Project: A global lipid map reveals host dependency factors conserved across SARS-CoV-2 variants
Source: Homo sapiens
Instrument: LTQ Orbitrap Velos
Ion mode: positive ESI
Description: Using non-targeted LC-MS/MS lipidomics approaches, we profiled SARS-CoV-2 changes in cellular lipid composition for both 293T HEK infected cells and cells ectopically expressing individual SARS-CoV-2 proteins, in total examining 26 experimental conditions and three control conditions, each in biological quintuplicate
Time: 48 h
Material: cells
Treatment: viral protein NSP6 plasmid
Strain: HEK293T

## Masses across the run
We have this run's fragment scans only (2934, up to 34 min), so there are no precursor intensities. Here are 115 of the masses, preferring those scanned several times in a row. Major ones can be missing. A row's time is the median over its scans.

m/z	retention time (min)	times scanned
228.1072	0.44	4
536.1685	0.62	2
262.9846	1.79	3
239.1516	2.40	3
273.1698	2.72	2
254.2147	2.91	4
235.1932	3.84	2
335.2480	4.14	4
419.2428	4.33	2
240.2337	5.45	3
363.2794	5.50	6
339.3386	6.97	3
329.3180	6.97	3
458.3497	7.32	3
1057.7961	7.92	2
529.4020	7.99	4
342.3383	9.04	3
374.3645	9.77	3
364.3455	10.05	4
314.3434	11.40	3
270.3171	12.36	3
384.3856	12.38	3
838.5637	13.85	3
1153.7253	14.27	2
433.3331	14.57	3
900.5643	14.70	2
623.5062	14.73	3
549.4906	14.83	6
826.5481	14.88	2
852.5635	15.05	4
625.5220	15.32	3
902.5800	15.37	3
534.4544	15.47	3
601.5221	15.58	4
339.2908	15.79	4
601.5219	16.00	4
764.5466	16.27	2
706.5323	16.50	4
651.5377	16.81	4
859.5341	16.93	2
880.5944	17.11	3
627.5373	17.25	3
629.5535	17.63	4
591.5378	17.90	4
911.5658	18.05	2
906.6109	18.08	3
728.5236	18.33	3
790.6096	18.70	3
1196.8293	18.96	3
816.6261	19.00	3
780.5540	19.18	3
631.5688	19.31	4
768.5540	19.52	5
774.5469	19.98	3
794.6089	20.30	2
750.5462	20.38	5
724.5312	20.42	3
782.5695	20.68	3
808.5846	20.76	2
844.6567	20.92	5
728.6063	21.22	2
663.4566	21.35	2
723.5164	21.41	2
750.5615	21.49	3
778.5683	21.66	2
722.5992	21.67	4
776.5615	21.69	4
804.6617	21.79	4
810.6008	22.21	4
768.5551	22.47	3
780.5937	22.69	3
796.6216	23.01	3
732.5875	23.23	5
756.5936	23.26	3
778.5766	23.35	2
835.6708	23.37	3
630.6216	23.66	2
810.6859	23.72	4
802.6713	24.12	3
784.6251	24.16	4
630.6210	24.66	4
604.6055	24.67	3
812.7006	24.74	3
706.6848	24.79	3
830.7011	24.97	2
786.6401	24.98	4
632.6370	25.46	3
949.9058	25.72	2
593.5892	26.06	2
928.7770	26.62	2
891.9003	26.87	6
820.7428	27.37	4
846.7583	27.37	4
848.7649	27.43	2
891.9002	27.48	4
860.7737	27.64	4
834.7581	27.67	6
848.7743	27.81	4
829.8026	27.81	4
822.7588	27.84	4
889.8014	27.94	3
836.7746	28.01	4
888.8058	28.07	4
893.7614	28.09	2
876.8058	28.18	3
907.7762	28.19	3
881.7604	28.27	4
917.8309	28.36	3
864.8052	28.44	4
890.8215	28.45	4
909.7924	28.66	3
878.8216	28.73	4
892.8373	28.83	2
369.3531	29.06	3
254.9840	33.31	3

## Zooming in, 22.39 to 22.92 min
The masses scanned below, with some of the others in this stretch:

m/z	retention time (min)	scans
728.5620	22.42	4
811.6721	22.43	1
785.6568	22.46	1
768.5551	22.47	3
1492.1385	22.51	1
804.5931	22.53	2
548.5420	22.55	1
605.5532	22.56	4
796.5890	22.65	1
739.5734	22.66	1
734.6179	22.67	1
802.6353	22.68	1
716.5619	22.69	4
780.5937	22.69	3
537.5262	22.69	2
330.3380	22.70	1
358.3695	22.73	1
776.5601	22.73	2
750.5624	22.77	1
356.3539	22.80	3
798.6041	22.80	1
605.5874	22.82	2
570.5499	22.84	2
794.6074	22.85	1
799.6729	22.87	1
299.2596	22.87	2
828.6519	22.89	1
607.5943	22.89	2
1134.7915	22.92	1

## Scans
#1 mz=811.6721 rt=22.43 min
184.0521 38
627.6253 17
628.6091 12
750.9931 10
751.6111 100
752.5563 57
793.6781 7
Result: Tentative composition C47H92N2O6P+. A better scan would help confirm this.

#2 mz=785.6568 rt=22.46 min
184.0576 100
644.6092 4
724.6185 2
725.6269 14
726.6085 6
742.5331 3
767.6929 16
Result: Ion formula C45H90N2O6P+; adduct and structure open. A better scan would help confirm this. Some main peaks are unassigned, so the spectrum may be mixed.

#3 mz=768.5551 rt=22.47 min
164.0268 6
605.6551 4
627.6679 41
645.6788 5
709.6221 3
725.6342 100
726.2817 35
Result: Ion formula C41H80NNaO8P+; adduct and structure open. A better scan would help confirm this. Some main peaks are unassigned, so the spectrum may be mixed.

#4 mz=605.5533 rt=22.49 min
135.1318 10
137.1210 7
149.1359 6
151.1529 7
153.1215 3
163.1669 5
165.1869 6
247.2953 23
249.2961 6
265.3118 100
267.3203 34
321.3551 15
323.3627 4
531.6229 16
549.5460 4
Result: Tentative composition C39H73O4+. Some main peaks are unassigned, so the spectrum may be mixed.

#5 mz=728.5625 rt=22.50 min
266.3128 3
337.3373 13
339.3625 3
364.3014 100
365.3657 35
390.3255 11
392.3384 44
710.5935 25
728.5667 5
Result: Tentative composition C41H79NO7P+. A better scan would help confirm this.

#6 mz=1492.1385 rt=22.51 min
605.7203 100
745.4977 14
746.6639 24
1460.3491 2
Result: Tentative composition C82H161N2O16P2+. Another ion of the same compound would help confirm this. Some main peaks are unassigned, so the spectrum may be mixed.

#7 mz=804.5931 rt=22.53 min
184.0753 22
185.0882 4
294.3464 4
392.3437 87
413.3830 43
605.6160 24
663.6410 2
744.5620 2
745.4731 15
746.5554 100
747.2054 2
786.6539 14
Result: Tentative composition C47H83NO7P+.

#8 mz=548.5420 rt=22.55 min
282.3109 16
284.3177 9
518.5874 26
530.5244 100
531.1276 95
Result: Ion formula C36H70NO2+; adduct and structure open. A better scan would help confirm this. Some main peaks are unassigned, so the spectrum may be mixed.

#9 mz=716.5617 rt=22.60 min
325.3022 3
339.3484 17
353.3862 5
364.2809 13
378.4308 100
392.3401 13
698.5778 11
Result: Ion formula C40H79NO7P+; adduct and structure open. A better scan would help confirm this. Some main peaks are unassigned, so the spectrum may be mixed.

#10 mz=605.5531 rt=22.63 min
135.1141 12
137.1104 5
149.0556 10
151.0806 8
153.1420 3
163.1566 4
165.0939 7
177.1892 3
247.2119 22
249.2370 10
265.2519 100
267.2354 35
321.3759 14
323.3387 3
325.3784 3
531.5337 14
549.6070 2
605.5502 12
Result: Tentative composition C39H73O4+.

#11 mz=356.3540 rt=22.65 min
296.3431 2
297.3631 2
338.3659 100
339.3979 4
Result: Ion formula C22H46NO2+; adduct and structure open. Some main peaks are unassigned, so the spectrum may be mixed.

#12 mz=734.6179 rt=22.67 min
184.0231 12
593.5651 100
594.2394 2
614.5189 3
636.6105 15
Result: No annotation.

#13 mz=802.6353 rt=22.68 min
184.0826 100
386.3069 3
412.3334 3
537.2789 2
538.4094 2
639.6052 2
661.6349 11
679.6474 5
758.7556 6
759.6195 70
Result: Tentative composition C45H89NO8P+. A better scan would help confirm this.

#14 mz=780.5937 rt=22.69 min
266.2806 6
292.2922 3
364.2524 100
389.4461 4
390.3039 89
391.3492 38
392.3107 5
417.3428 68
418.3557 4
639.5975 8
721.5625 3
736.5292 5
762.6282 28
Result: Tentative composition C45H83NO7P+.

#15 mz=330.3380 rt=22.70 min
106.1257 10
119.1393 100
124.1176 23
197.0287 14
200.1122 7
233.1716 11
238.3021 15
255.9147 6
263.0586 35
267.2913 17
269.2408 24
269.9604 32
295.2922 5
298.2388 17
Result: Tentative composition C20H44NO2+. Some main peaks are unassigned, so the spectrum may be mixed.

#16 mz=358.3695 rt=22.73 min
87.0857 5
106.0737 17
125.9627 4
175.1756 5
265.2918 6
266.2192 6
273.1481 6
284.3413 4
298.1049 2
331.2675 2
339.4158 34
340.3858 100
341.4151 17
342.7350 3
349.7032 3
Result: Ion formula C22H48NO2+; adduct and structure open.

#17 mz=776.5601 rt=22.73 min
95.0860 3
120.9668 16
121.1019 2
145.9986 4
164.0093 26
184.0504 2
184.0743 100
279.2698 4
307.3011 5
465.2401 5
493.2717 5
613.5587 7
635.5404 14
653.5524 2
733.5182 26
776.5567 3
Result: Tentative composition C43H80NNaO7P+. Estimated probability 0.54.
Fragment ions:
- m/z 776.5567 C43H80NNaO7P+ precursor
- m/z 733.5182 C41H75NaO7P+
- m/z 635.5404 C41H72NaO3+
- m/z 493.2717 C25H43NaO6P+
- m/z 465.2401 C23H39NaO6P+
- m/z 307.3011 C21H39O+
- m/z 279.2698 C19H35O+
- m/z 164.0093 C2H8NNaO4P+

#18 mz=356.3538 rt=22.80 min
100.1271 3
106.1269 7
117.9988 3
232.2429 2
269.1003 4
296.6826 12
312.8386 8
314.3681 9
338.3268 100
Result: Tentative composition C22H46NO2+. Some main peaks are unassigned, so the spectrum may be mixed.

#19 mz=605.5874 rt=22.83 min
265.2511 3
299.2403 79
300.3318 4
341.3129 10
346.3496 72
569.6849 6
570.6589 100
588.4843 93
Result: Likely inorganic or metal-containing ion. A better scan would help confirm this. Estimated probability 0.78.

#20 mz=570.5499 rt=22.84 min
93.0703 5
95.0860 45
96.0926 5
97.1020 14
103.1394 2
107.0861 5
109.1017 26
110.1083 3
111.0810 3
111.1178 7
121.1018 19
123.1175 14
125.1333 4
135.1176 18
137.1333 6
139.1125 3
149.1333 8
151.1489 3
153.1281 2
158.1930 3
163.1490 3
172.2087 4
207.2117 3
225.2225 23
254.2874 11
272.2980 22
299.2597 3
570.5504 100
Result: Tentative composition C35H72NO4+. A better scan would help confirm this. Estimated probability 0.51.
Fragment ions:
- m/z 570.5504 C35H72NO4+ precursor
- m/z 299.2597 C18H35O3+
- m/z 225.2225 C15H29O+
- m/z 207.2117 C15H27+
- m/z 163.1490 C12H19+
- m/z 153.1281 C10H17O+
- m/z 151.1489 C11H19+
- m/z 149.1333 C11H17+
- m/z 139.1125 C9H15O+
- m/z 137.1333 C10H17+
- m/z 135.1176 C10H15+
- m/z 125.1333 C9H17+
- m/z 123.1175 C9H15+
- m/z 121.1018 C9H13+
- m/z 111.1178 C8H15+
- m/z 111.0810 C7H11O+
- m/z 109.1017 C8H13+
- m/z 107.0861 C8H11+
- m/z 97.1020 C7H13+
- m/z 95.0860 C7H11+
- m/z 93.0703 C7H9+

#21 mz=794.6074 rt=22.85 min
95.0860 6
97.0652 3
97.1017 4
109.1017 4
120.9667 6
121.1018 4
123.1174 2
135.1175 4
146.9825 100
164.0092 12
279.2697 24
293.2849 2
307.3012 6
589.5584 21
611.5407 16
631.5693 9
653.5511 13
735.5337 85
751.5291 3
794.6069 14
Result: A weak lead: PC O-36:2, C44H86NO7P, [M+Na]+. Estimated probability 0.64.
Fragment ions:
- m/z 794.6069 C44H86NNaO7P+ precursor
- m/z 735.5337 C41H77NaO7P+
- m/z 307.3012 C21H39O+
- m/z 279.2697 C19H35O+
- m/z 164.0092 C2H8NNaO4P+
- m/z 146.9825 C2H5NaO4P+
- m/z 121.1018 C9H13+
- m/z 109.1017 C8H13+
- m/z 95.0860 C7H11+

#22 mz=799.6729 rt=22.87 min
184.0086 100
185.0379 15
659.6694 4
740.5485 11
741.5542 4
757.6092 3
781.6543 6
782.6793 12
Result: Likely the lipid SM 41:2;O2 (C46H91N2O6P, [M+H]+). A better scan would help confirm this. Estimated probability 0.83.
Fragment ions:
- m/z 185.0379 C8H10O3P+

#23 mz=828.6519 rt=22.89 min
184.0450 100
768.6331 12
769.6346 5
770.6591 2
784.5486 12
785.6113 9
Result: Tentative composition C47H91NO8P+. A better scan would help confirm this. Estimated probability 0.75.
Fragment ions:
- m/z 785.6113 C45H86O8P+
- m/z 768.6331 C45H87NO6P+

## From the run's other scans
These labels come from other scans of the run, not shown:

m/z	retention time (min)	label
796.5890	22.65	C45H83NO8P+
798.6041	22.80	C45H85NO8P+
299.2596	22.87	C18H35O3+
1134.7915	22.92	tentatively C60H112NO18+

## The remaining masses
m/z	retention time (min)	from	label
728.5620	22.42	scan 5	tentatively C41H79NO7P+
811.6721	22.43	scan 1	tentatively C47H92N2O6P+
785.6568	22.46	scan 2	probably C45H90N2O6P+ (the spectrum may be mixed)
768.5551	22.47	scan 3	probably C41H80NNaO8P+ (the spectrum may be mixed)
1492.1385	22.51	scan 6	tentatively C82H161N2O16P2+ (the spectrum may be mixed)
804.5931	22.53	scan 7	tentatively C47H83NO7P+
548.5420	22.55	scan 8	probably C36H70NO2+ (the spectrum may be mixed)
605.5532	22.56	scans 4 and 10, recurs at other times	tentatively C39H73O4+ (the spectrum may be mixed) (perhaps background, or a peak's tail)
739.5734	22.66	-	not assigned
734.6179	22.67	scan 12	not assigned
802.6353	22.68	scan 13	tentatively C45H89NO8P+
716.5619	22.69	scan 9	probably C40H79NO7P+ (the spectrum may be mixed)
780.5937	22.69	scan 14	tentatively C45H83NO7P+
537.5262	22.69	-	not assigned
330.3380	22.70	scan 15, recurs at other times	tentatively C20H44NO2+ (the spectrum may be mixed) (perhaps background, or a peak's tail)
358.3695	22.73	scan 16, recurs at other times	probably C22H48NO2+ (perhaps background, or a peak's tail)
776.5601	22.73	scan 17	tentatively C43H80NNaO7P+
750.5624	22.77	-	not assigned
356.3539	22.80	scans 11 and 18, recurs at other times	probably C22H46NO2+ (the spectrum may be mixed) (perhaps background, or a peak's tail)
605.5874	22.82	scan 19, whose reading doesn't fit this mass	not assigned
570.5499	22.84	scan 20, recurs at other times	tentatively C35H72NO4+ (perhaps background, or a peak's tail)
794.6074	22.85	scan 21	tentatively PC O-36:2, C44H86NO7P [M+Na]+
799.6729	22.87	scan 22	likely SM 41:2;O2, C46H91N2O6P [M+H]+
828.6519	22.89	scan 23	tentatively C47H91NO8P+
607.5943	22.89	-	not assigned